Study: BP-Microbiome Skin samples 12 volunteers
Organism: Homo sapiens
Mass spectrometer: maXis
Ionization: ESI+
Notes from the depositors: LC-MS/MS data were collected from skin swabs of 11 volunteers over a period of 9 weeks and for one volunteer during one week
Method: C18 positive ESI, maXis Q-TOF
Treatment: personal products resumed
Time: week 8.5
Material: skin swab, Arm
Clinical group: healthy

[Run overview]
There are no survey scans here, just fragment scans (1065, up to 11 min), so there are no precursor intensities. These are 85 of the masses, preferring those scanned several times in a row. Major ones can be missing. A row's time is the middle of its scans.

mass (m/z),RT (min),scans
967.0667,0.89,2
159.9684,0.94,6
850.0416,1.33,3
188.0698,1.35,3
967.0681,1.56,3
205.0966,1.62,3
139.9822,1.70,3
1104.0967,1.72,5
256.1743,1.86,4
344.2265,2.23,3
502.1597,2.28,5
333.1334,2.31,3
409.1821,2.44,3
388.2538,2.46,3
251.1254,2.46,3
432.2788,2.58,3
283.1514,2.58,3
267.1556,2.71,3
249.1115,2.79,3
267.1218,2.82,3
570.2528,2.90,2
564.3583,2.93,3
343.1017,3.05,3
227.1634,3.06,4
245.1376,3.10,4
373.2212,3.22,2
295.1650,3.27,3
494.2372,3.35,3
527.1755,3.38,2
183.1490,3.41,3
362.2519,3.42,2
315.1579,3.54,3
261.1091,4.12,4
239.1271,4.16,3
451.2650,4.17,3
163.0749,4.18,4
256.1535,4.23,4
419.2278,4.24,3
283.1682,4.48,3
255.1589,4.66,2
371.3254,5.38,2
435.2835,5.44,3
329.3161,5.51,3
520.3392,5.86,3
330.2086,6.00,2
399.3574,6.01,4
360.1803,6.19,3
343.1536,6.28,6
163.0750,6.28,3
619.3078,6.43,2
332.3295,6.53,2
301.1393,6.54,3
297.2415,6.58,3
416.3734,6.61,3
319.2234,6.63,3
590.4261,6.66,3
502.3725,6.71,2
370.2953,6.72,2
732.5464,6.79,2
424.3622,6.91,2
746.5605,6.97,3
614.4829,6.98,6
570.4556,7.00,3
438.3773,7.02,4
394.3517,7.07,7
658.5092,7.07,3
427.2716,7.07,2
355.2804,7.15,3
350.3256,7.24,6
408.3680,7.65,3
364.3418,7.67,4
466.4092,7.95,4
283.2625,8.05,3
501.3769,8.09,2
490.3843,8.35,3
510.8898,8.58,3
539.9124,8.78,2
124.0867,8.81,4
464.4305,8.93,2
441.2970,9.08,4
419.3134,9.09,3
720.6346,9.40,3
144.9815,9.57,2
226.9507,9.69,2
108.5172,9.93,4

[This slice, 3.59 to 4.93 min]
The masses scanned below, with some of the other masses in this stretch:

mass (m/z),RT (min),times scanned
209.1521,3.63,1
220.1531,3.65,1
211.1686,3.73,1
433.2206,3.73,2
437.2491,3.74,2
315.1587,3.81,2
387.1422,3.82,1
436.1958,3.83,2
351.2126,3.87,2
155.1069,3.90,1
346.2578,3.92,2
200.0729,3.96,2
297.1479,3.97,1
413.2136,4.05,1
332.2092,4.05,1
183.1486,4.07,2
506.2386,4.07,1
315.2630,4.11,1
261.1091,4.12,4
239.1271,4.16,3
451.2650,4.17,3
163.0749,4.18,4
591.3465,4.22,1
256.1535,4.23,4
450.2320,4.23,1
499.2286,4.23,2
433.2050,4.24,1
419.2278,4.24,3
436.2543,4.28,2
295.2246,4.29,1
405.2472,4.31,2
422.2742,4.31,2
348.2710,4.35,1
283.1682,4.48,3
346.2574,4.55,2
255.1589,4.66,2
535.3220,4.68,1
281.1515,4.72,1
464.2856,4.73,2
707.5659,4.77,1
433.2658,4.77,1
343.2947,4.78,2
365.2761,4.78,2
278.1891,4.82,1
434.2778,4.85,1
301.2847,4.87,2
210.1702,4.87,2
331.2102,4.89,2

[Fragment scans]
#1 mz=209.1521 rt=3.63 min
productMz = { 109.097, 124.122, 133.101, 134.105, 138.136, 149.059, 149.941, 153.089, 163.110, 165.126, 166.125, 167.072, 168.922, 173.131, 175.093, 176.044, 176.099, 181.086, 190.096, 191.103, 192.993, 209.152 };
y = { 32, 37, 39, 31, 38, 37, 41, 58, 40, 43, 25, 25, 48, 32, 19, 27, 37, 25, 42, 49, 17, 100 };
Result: Composition C13H21O2+; not identified further. A better scan would help confirm this. Some main peaks are unassigned, so the spectrum may be mixed.

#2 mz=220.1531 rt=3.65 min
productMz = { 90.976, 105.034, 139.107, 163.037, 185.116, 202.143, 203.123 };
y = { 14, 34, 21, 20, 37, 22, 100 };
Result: Fragment formulas: 185.116 C10H17O3+, 105.034 C7H5O+. Composition C10H22NO4+; not identified further.

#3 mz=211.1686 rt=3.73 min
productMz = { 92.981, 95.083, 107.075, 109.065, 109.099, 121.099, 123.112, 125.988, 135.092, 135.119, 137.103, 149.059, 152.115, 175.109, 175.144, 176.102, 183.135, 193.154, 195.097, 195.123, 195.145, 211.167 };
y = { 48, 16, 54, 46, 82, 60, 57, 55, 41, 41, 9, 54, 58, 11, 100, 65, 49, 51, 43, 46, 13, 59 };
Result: Composition C13H23O2+; not identified further. A better scan would help confirm this. Some main peaks are unassigned, so the spectrum may be mixed.

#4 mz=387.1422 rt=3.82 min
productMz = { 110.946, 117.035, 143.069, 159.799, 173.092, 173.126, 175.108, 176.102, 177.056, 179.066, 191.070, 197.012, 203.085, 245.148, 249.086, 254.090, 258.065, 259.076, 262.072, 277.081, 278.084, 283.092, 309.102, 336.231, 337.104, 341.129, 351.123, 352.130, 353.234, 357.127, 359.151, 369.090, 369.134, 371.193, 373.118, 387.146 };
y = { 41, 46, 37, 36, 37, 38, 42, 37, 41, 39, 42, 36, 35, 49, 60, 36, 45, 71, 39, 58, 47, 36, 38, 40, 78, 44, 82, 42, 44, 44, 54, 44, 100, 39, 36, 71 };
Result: Tentative composition C21H23O7+. A better scan would help confirm this. Some main peaks are unassigned, so the spectrum may be mixed.

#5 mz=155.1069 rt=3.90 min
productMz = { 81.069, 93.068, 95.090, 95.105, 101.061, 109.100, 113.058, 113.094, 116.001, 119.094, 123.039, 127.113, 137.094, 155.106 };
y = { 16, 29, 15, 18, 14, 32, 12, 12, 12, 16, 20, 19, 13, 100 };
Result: Assigned ions: 127.113 C8H15O+, 113.058 C6H9O2+, 109.100 C8H13+, 101.061 C5H9O2+, 81.069 C6H9+. Ion C9H15O2+, likely [M+H]+ of C9H14O2; structure open.

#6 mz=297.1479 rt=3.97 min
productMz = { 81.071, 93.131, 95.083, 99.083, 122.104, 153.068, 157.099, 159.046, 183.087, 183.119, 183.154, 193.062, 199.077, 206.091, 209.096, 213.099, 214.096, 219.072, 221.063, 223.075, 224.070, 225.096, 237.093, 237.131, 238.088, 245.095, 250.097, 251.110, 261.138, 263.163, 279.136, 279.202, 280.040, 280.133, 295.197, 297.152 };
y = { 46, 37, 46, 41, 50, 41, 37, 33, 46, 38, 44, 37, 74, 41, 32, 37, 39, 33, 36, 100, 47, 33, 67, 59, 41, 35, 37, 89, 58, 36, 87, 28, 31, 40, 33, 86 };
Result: Mass differences fit H2O to 279.136. Fragments with one fitting formula: 81.071 C6H9+.

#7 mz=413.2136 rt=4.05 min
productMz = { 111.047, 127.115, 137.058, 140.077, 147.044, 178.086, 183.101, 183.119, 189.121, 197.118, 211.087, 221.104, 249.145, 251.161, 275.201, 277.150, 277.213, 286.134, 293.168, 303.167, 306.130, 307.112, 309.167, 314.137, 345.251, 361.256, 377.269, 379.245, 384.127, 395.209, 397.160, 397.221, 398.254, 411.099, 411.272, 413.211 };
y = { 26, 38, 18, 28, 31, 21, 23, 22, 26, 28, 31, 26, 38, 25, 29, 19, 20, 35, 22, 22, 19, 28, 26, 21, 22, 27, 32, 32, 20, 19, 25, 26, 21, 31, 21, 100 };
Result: Tentative composition C20H32F2NaO5+. Another ion of the same compound would help confirm this. Some main peaks are unassigned, so the spectrum may be mixed.

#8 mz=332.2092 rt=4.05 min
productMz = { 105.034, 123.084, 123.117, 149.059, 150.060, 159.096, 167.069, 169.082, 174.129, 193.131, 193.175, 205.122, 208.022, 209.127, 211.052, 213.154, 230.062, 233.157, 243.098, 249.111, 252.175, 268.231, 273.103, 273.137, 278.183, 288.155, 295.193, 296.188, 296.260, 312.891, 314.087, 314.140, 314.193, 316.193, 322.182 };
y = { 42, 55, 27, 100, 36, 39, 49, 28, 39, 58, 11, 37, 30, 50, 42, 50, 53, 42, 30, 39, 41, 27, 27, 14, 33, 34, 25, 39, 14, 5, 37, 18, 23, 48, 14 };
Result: Mass differences fit 2 H2O to 296.188, C3H9N to 273.137. Fragments with one fitting formula: 123.117 C9H15+.

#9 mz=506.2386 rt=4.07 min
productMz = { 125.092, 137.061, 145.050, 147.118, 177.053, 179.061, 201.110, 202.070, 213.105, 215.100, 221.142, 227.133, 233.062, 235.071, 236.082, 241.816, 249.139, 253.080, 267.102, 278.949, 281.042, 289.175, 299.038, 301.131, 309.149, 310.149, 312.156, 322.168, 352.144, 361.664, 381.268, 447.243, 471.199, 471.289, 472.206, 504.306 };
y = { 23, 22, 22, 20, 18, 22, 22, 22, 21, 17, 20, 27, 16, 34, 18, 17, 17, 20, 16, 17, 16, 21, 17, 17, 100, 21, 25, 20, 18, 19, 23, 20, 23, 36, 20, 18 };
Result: Tentative composition C26H36NO9+.

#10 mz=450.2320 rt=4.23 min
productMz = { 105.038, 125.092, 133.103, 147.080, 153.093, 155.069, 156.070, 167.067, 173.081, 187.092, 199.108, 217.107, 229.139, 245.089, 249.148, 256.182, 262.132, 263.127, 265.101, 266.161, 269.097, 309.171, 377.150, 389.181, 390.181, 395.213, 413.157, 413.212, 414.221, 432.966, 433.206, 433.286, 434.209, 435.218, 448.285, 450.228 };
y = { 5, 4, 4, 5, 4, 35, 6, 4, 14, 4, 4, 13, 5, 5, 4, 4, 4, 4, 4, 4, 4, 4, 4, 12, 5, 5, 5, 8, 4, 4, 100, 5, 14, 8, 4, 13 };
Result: [M+NH4]+ of C20H32O10; best candidate, uncertain: 1,4,7,14,17,20-hexaoxacyclohexacosane-8,13,21,26-tetrone, O=C1CCCCC(=O)OCCOCCOC(=O)CCCCC(=O)OCCOCCO1. Likely class: Carboxylic acids and derivatives. A better scan would help confirm this.
Candidates for C20H32O10 [M+NH4]+, with the chance of each: 1,4,7,14,17,20-hexaoxacyclohexacosane-8,13,21,26-tetrone, O=C1CCCCC(=O)OCCOCCOC(=O)CCCCC(=O)OCCOCCO1 (0.67); not listed (0.33)

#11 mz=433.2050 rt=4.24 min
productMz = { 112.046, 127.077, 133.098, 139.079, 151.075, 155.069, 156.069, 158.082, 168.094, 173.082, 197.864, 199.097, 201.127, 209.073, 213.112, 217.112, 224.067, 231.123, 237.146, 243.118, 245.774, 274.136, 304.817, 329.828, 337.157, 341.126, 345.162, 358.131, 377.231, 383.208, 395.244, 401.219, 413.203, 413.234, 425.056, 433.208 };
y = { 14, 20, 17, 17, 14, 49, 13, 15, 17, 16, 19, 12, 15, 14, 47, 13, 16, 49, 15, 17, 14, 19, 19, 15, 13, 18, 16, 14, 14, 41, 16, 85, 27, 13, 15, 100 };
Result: Comes out with scan 10, and the two masses fit one molecule, C20H32O10, as [M+NH4]+ there and [M+H]+ here. That would make the ion C20H33O10+.

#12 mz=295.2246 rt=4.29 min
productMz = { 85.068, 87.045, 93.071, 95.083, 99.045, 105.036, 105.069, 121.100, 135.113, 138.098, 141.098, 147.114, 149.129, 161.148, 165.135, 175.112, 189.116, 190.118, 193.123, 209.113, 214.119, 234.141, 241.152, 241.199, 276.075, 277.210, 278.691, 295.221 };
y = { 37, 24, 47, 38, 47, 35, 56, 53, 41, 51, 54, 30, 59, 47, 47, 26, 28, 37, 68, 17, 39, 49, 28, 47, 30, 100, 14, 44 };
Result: Tentative composition C18H31O3+. A better scan would help confirm this. Some main peaks are unassigned, so the spectrum may be mixed.

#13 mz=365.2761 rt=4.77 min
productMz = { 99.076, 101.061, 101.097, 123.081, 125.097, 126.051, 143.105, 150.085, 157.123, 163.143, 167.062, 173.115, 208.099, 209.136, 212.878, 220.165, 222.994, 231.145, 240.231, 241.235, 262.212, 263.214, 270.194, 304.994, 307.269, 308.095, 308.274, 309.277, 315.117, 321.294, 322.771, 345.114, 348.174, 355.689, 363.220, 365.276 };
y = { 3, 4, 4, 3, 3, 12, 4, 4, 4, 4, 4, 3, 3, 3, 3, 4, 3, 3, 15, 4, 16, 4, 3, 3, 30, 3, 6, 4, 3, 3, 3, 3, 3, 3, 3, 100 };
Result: [M+Na]+ of C19H38N2O3: Lauramidopropyl betaine, CCCCCCCCCCCC(=O)NCCC[N+](C)(C)CC(=O)[O-], or an isomer much like it.

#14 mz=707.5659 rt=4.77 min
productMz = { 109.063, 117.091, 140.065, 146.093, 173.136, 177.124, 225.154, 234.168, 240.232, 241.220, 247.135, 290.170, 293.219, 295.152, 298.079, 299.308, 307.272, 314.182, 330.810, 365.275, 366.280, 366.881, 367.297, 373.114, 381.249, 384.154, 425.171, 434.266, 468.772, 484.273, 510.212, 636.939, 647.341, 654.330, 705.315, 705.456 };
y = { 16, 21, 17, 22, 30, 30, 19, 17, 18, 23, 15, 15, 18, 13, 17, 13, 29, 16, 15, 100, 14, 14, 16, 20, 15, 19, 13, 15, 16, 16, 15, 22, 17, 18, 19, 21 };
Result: Appears at about the same time as scan 13, and together they fit one molecule, C19H38N2O3, as [M+Na]+ there and [2M+Na]+ here. The ion is then C38H76N4NaO6+.

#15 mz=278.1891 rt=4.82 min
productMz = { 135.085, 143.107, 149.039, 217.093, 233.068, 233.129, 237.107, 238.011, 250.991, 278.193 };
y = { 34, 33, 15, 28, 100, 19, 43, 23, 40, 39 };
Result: Tentative composition C20H24N+. A better scan would help confirm this. Some main peaks are unassigned, so the spectrum may be mixed.

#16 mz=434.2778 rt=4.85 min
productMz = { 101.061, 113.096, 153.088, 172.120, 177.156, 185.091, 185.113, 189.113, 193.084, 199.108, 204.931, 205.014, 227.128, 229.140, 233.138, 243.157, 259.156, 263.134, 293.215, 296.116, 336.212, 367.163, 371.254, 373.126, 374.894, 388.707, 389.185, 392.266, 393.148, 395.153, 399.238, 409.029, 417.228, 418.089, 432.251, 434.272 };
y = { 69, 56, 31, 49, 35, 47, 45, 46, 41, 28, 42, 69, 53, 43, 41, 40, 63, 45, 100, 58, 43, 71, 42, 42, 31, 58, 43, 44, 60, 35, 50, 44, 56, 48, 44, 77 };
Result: Mass differences fit H2O + NH3 to 399.238, C2H2O to 392.266. Fragments with one fitting formula: 101.061 C5H9O2+.

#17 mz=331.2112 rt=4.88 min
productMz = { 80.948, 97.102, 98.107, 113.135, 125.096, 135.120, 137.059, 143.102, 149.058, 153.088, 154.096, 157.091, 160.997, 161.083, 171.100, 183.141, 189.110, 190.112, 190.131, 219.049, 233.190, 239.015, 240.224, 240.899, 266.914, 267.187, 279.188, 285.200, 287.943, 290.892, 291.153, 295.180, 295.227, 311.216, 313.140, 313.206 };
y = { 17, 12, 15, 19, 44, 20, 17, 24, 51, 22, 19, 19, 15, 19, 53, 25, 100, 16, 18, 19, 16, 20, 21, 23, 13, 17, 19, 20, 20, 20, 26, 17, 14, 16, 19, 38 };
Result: Fragment formulas: 171.100 C9H15O3+, 125.096 C8H13O+. Tentative composition C17H31O6+. Some main peaks are unassigned, so the spectrum may be mixed.

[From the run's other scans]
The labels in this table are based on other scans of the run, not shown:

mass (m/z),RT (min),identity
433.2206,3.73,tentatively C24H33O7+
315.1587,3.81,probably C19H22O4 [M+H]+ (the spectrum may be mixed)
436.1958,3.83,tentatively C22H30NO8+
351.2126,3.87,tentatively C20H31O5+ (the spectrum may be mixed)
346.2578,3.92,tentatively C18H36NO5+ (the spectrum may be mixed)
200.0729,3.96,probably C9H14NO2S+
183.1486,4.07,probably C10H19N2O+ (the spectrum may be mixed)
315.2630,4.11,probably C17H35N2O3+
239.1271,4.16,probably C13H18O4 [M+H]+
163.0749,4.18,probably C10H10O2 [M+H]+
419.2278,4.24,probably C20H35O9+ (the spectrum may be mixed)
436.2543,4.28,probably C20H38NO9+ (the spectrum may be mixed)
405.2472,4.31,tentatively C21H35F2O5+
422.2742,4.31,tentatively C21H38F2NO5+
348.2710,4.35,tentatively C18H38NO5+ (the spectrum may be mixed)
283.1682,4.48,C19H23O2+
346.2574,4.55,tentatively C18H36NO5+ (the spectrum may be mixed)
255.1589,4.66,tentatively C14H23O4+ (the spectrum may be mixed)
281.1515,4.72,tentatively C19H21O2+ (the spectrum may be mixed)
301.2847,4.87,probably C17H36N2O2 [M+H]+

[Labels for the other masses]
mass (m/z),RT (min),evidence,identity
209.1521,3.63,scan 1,probably C13H21O2+ (the spectrum may be mixed)
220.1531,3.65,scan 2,probably C10H22NO4+
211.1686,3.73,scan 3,probably C13H23O2+ (the spectrum may be mixed)
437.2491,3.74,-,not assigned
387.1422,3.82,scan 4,tentatively C21H23O7+ (the spectrum may be mixed)
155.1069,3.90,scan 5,probably C9H14O2 [M+H]+
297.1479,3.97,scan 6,not assigned
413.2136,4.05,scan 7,tentatively C20H32F2NaO5+ (the spectrum may be mixed)
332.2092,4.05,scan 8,not assigned
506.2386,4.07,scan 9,tentatively C26H36NO9+
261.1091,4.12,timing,probably [M+Na]+ of the molecule that gives 239.1271 (C13H18O4)
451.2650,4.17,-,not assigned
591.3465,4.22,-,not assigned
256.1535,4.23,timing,probably [M+NH4]+ of the molecule that gives 239.1271 (C13H18O4)
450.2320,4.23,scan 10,"tentatively 1,4,7,14,17,20-hexaoxacyclohexacosane-8,13,21,26-tetrone, C20H32O10 [M+NH4]+, usually a lab contaminant"
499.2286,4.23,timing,probably [2M+Na]+ of the molecule that gives 239.1271 (C13H18O4)
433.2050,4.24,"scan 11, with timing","probably [M+H]+ of the molecule that gives 450.2320 (C20H32O10), usually a lab contaminant"
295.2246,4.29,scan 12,tentatively C18H31O3+ (the spectrum may be mixed)
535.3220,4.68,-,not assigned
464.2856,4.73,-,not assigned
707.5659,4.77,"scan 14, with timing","probably [2M+Na]+ of the molecule that gives 365.2761 (Lauramidopropyl betaine or an isomer), usually a lab contaminant"
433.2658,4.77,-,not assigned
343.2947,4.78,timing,"probably [M+H]+ of the molecule that gives 365.2761 (Lauramidopropyl betaine or an isomer), usually a lab contaminant"
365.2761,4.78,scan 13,"Lauramidopropyl betaine or an isomer, C19H38N2O3 [M+Na]+, usually a lab contaminant"
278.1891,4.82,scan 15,tentatively C20H24N+ (the spectrum may be mixed)
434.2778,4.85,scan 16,not assigned
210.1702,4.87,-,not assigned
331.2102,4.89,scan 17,tentatively C17H31O6+ (the spectrum may be mixed)

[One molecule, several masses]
- At 4.16 min, 4 masses probably come from one molecule, C13H18O4: 239.1271 [M+H]+, 261.1091 [M+Na]+, 256.1535 [M+NH4]+ and 499.2286 [2M+Na]+.
- At 4.23 min, 2 masses probably come from one molecule, tentatively 1,4,7,14,17,20-hexaoxacyclohexacosane-8,13,21,26-tetrone (C20H32O10), usually a lab contaminant: 450.2320 [M+NH4]+ and 433.2050 [M+H]+.
- At 4.78 min, 3 masses probably come from one molecule, Lauramidopropyl betaine or an isomer (C19H38N2O3), usually a lab contaminant: 365.2761 [M+Na]+, 343.2947 [M+H]+ and 707.5659 [2M+Na]+.